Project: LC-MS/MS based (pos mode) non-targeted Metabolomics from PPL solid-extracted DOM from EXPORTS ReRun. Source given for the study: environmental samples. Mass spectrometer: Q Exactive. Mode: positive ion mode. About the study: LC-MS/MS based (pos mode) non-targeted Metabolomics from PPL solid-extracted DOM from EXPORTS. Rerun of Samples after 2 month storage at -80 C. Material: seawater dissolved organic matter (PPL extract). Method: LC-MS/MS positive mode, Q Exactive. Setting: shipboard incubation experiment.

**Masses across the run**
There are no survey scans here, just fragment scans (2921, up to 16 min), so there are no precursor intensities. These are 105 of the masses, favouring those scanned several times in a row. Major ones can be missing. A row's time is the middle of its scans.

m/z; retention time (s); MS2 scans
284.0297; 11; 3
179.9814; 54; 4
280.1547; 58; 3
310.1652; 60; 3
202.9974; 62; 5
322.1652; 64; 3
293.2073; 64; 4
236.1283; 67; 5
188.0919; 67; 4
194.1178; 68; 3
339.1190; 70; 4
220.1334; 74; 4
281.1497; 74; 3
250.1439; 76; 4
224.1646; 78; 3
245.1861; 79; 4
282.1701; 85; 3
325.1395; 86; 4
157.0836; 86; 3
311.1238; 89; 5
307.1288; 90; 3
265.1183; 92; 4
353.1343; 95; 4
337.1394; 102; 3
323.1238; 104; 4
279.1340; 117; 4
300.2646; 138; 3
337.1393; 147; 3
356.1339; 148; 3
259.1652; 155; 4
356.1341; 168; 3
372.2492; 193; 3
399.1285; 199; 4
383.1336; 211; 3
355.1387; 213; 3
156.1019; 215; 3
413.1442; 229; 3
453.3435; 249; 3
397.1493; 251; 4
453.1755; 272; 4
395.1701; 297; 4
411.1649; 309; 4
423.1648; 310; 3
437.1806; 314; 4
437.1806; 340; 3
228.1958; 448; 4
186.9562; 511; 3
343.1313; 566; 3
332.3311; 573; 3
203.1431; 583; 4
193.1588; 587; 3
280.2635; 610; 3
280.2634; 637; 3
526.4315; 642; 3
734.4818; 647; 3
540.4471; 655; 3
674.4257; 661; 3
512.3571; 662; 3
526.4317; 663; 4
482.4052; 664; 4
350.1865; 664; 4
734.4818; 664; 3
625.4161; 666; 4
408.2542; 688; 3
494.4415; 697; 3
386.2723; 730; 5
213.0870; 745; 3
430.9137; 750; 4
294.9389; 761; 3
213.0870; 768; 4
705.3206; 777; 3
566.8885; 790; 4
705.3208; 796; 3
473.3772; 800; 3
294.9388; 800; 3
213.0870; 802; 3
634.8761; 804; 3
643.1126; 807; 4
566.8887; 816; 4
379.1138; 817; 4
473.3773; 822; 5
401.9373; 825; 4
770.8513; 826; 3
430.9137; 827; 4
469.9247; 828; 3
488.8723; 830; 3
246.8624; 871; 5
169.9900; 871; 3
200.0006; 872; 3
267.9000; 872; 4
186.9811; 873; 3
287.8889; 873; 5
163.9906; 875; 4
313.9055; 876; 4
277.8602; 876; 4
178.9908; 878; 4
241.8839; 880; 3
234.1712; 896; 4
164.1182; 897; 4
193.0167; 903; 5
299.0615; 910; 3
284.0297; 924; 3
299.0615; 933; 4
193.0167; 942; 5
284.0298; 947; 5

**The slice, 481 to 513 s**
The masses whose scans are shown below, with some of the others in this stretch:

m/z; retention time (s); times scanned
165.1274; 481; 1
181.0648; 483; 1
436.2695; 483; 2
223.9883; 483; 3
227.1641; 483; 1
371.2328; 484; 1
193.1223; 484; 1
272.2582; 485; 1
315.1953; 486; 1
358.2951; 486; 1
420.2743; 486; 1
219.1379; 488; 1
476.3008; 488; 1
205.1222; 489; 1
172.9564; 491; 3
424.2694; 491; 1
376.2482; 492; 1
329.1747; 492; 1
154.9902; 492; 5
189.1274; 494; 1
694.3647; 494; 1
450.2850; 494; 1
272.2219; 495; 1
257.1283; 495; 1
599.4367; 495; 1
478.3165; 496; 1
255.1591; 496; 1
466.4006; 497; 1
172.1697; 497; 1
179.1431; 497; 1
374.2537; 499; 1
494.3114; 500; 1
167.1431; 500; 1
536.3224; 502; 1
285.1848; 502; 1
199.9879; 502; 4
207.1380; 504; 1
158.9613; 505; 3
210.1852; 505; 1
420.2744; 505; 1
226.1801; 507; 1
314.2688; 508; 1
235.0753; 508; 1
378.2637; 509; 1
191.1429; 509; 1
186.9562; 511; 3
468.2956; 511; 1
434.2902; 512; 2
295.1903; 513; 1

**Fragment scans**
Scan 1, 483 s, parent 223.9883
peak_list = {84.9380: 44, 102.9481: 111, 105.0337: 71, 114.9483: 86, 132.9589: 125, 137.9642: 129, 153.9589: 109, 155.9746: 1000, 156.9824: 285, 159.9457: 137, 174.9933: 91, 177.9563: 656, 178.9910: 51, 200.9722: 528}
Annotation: Reads as inorganic or metal-containing ion. Confidence 0.80.

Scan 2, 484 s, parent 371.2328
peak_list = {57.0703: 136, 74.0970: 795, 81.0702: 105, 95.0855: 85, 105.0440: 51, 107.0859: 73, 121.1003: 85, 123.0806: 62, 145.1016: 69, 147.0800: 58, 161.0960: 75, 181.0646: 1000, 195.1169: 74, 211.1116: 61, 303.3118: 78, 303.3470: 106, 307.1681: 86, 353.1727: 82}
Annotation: Best ion formula, uncertain: C22H31N2O3+. Confidence 0.76.
Peak assignments: m/z 57.0703 C4H9+; m/z 74.0970 C4H12N+; m/z 81.0702 C6H9+; m/z 95.0855 C7H11+; m/z 107.0859 C8H11+; m/z 123.0806 C8H11O+; m/z 145.1016 C11H13+; m/z 147.0800 C10H11O+; m/z 161.0960 C11H13O+; m/z 181.0646 C13H9O+; m/z 195.1169 C15H15+; m/z 211.1116 C15H15O+

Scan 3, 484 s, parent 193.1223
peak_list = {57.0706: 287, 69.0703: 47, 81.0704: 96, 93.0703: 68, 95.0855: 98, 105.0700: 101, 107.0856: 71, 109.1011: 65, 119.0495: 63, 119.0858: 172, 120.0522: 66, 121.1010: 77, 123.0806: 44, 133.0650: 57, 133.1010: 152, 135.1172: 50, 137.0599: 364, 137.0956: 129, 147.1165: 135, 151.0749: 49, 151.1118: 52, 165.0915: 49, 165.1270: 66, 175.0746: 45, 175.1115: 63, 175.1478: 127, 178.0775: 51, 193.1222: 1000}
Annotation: Likely formula C12H16O2 ([M+H]+, ion C12H17O2+). Confidence 0.75.
Peak assignments: m/z 57.0706 C4H9+; m/z 69.0703 C5H9+; m/z 81.0704 C6H9+; m/z 93.0703 C7H9+; m/z 95.0855 C7H11+; m/z 105.0700 C8H9+; m/z 107.0856 C8H11+; m/z 109.1011 C8H13+; m/z 119.0495 C8H7O+; m/z 119.0858 C9H11+; m/z 121.1010 C9H13+; m/z 123.0806 C8H11O+; m/z 133.0650 C9H9O+; m/z 133.1010 C10H13+; m/z 135.1172 C10H15+; m/z 137.0599 C8H9O2+; m/z 137.0956 C9H13O+; m/z 147.1165 C11H15+; m/z 151.0749 C9H11O2+; m/z 151.1118 C10H15O+; m/z 165.0915 C10H13O2+; m/z 165.1270 C11H17O+; m/z 175.1115 C12H15O+; m/z 193.1222 C12H17O2+ (precursor)

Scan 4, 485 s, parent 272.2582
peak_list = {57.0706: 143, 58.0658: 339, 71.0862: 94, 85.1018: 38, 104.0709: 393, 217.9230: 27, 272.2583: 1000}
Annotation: [M+H]+ of C16H33NO2; probably 2-(Dodecyldimethylammonio)acetate, CCCCCCCCCCCC[N+](C)(C)CC(=O)[O-] or a near isomer. Confidence 0.82. Class: Carboxylic acids and derivatives.
Peak assignments: m/z 57.0706 C4H9+; m/z 58.0658 C3H8N+; m/z 71.0862 C5H11+; m/z 85.1018 C6H13+; m/z 104.0709 C4H10NO2+; m/z 272.2583 C16H34NO2+ (precursor)

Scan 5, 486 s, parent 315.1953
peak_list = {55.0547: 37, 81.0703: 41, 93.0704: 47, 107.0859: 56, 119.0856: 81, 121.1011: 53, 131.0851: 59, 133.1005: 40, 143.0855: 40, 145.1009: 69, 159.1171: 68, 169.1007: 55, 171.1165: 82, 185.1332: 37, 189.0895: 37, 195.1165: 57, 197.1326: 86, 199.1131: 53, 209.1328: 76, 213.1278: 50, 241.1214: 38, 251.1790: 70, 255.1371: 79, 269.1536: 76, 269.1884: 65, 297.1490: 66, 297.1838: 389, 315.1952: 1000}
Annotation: The ion is C20H27O3+. Confidence 1.00.
Peak assignments: m/z 55.0547 C4H7+; m/z 81.0703 C6H9+; m/z 93.0704 C7H9+; m/z 107.0859 C8H11+; m/z 119.0856 C9H11+; m/z 121.1011 C9H13+; m/z 131.0851 C10H11+; m/z 143.0855 C11H11+; m/z 145.1009 C11H13+; m/z 159.1171 C12H15+; m/z 169.1007 C13H13+; m/z 171.1165 C13H15+; m/z 185.1332 C14H17+; m/z 195.1165 C15H15+; m/z 197.1326 C15H17+; m/z 199.1131 C14H15O+; m/z 209.1328 C16H17+; m/z 213.1278 C15H17O+; m/z 269.1536 C18H21O2+; m/z 315.1952 C20H27O3+ (precursor)

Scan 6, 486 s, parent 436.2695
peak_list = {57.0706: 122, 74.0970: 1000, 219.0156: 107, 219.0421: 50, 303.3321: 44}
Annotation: Best ion formula, uncertain: C24H38NO6+. This ion alone may not settle the call. Confidence 0.67.
Peak assignments: m/z 57.0706 C4H9+; m/z 74.0970 C4H12N+

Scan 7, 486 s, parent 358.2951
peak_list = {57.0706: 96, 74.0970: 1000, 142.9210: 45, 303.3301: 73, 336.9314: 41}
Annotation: Best ion formula, uncertain: C20H40NO4+. Confidence 0.86.
Peak assignments: m/z 57.0706 C4H9+; m/z 74.0970 C4H12N+

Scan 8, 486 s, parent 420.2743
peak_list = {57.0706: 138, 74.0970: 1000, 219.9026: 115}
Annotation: Best ion formula, uncertain: C24H38NO5+. This ion alone may not settle the call. Confidence 0.78.
Peak assignments: m/z 57.0706 C4H9+; m/z 74.0970 C4H12N+

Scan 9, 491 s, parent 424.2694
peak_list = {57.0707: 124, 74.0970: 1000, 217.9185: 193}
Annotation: Best ion formula, uncertain: C23H38NO6+. This scan alone may not settle the call. Confidence 0.85.
Peak assignments: m/z 57.0707 C4H9+; m/z 74.0970 C4H12N+

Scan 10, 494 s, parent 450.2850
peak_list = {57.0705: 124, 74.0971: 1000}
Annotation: Formula candidates: C25H40NO6+, score 0.41. By mass alone: 74.0971 C4H12N+.

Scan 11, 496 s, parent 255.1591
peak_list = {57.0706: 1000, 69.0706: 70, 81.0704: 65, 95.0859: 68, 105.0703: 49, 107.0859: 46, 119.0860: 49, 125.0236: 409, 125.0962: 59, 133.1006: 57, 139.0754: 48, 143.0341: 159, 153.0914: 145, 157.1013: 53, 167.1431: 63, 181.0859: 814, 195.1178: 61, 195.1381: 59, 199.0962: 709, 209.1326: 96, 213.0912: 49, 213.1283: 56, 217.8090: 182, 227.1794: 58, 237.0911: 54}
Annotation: Likely formula C14H22O4 ([M+H]+, ion C14H23O4+). Confidence 0.88.
Peak assignments: m/z 57.0706 C4H9+; m/z 69.0706 C5H9+; m/z 81.0704 C6H9+; m/z 95.0859 C7H11+; m/z 105.0703 C8H9+; m/z 107.0859 C8H11+; m/z 119.0860 C9H11+; m/z 125.0236 C6H5O3+; m/z 125.0962 C8H13O+; m/z 133.1006 C10H13+; m/z 139.0754 C8H11O2+; m/z 143.0341 C6H7O4+; m/z 153.0914 C9H13O2+; m/z 157.1013 C12H13+; m/z 167.1431 C11H19O+; m/z 181.0859 C10H13O3+; m/z 195.1381 C12H19O2+; m/z 199.0962 C10H15O4+
Candidates for C14H22O4 [M+H]+, with the chance of each: ditert-butyl (2Z,4E)-hexa-2,4-dienedioate, CC(C)(C)OC(=O)C=CC=CC(=O)OC(C)(C)C: 4%; 2,4-ditert-butylhexa-2,4-dienedioic acid, CC(C)(C)C(=CC(=O)O)C=C(C(=O)O)C(C)(C)C: 4%; CC(C)COC(=O)C=CC=CC(=O)OCC(C)C (in silico): 4%; not listed: 88%

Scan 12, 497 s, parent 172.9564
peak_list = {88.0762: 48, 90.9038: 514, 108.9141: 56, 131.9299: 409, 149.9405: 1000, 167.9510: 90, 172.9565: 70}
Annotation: Reads as inorganic or metal-containing ion. Confidence 0.80.

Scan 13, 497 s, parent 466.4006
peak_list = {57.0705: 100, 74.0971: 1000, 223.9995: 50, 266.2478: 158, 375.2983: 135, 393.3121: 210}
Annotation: Formula candidates: C27H52N3O3+, score 0.60. Top candidate: [M+H]+ of C27H51N3O3. If C27H52N3O3+: peaks explained: 393.3121 C23H41N2O3+, 266.2478 C17H32NO+, 74.0971 C4H12N+, 57.0705 C4H9+.

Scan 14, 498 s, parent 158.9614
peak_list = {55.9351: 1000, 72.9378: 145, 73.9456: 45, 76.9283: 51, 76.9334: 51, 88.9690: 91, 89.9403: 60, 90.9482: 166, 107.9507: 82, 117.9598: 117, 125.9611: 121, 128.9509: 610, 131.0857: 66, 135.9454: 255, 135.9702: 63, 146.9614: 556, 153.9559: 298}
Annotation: Reads as salt cluster ion. Confidence 0.80.

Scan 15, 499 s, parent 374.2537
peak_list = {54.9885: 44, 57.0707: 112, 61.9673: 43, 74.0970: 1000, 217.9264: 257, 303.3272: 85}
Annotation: Best ion formula, uncertain: C19H36NO6+. Confidence 0.79.
Peak assignments: m/z 57.0707 C4H9+; m/z 74.0970 C4H12N+

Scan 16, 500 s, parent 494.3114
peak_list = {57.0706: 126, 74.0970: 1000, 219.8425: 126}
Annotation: Best ion formula, uncertain: C27H44NO7+. This ion alone may not settle the call. Confidence 0.79.
Peak assignments: m/z 57.0706 C4H9+; m/z 74.0970 C4H12N+

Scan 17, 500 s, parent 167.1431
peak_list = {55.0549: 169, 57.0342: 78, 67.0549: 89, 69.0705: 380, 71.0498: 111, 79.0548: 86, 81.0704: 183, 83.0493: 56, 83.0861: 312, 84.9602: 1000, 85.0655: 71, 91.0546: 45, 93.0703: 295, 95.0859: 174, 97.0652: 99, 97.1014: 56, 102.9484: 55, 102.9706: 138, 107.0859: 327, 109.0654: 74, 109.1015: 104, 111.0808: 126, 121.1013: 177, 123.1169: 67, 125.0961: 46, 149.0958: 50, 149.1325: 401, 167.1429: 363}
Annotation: The ion is C11H19O+. Confidence 1.00.
Peak assignments: m/z 55.0549 C4H7+; m/z 57.0342 C3H5O+; m/z 67.0549 C5H7+; m/z 69.0705 C5H9+; m/z 71.0498 C4H7O+; m/z 79.0548 C6H7+; m/z 81.0704 C6H9+; m/z 83.0493 C5H7O+; m/z 83.0861 C6H11+; m/z 85.0655 C5H9O+; m/z 91.0546 C7H7+; m/z 93.0703 C7H9+; m/z 95.0859 C7H11+; m/z 97.0652 C6H9O+; m/z 97.1014 C7H13+; m/z 107.0859 C8H11+; m/z 109.0654 C7H9O+; m/z 109.1015 C8H13+; m/z 111.0808 C7H11O+; m/z 121.1013 C9H13+; m/z 123.1169 C9H15+; m/z 125.0961 C8H13O+; m/z 149.1325 C11H17+; m/z 167.1429 C11H19O+ (precursor)

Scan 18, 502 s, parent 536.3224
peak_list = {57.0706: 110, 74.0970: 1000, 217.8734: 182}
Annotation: Formula candidates: C29H46NO8+, score 0.20. By mass alone: 74.0970 C4H12N+.

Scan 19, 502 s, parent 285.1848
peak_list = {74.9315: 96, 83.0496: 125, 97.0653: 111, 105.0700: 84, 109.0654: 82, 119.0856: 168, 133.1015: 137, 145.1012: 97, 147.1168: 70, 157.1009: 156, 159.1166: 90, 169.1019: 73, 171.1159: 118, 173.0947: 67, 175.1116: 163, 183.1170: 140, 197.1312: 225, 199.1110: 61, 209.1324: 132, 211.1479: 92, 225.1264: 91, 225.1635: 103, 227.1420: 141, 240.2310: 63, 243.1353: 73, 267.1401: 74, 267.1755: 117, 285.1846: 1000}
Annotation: The ion is C19H25O2+. Confidence 1.00.
Peak assignments: m/z 83.0496 C5H7O+; m/z 97.0653 C6H9O+; m/z 105.0700 C8H9+; m/z 109.0654 C7H9O+; m/z 119.0856 C9H11+; m/z 133.1015 C10H13+; m/z 145.1012 C11H13+; m/z 147.1168 C11H15+; m/z 157.1009 C12H13+; m/z 159.1166 C12H15+; m/z 169.1019 C13H13+; m/z 175.1116 C12H15O+; m/z 183.1170 C14H15+; m/z 209.1324 C16H17+; m/z 211.1479 C16H19+; m/z 225.1635 C17H21+; m/z 267.1755 C19H23O+; m/z 285.1846 C19H25O2+ (precursor)
Candidates, with the chance of each: Androsta-4,6-diene-3,17-dione, CC12CCC3C(C=CC4=CC(=O)CCC43C)C1CCC2=O as [M+H]+: 25%; 6beta-hydroxyandrost-4-ene-3,17-dione, CC12CCC3C(CC(O)C4=CC(=O)CCC43C)C1CCC2=O as [M+H-H2O]+: 4%; CC12CCC3C4(C)CCC(=O)C=C4CCC3(O)C1CCC2=O as [M+H-H2O]+: 3%; not listed: 68%

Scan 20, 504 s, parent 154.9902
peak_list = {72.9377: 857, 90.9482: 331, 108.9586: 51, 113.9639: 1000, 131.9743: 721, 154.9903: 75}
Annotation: Reads as inorganic or metal-containing ion. Confidence 0.80.

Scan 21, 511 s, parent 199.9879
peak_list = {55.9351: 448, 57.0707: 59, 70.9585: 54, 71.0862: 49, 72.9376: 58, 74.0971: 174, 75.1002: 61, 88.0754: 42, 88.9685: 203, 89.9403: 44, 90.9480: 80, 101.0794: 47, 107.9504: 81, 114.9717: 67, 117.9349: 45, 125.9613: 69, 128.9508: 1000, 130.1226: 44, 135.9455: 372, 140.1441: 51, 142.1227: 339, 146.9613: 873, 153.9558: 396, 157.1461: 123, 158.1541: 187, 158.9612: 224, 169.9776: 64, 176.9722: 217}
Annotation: Reads as inorganic or metal-containing ion. Confidence 0.80.

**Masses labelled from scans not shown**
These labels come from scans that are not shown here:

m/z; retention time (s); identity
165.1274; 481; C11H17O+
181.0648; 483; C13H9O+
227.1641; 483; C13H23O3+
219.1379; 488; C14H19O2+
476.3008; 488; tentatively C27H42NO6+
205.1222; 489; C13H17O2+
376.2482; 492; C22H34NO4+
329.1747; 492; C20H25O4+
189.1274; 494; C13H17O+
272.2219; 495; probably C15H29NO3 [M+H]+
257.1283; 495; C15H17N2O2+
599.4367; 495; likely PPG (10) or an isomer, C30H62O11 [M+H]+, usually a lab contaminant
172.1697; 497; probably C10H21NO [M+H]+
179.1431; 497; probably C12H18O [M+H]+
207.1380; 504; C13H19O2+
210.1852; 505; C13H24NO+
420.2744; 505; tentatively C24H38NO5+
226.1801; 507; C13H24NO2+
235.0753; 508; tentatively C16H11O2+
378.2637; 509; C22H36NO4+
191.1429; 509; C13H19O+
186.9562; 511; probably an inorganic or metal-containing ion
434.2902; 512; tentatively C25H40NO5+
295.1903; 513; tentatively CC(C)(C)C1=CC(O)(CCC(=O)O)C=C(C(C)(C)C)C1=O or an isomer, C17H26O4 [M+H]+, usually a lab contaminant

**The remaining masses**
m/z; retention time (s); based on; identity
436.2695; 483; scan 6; tentatively C24H38NO6+
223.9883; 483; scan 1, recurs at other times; probably an inorganic or metal-containing ion (perhaps background, or a peak's tail)
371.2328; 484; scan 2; tentatively C22H31N2O3+
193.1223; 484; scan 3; probably C12H16O2 [M+H]+
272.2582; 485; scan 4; likely 2-(Dodecyldimethylammonio)acetate or an isomer, C16H33NO2 [M+H]+, usually a lab contaminant
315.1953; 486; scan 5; C20H27O3+
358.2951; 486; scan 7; tentatively C20H40NO4+
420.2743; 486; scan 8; tentatively C24H38NO5+
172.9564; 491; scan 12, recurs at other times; probably an inorganic or metal-containing ion (perhaps background, or a peak's tail)
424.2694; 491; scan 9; tentatively C23H38NO6+
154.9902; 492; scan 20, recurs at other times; probably an inorganic or metal-containing ion (perhaps background, or a peak's tail)
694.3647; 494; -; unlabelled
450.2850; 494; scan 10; unlabelled
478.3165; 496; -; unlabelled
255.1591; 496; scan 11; probably C14H22O4 [M+H]+
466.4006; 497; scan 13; unlabelled
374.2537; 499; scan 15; tentatively C19H36NO6+
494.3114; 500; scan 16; tentatively C27H44NO7+
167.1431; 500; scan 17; C11H19O+
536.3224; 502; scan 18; unlabelled
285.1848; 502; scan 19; C19H25O2+
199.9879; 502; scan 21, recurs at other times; probably an inorganic or metal-containing ion (perhaps background, or a peak's tail)
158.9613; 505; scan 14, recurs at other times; probably a salt cluster ion (perhaps background, or a peak's tail)
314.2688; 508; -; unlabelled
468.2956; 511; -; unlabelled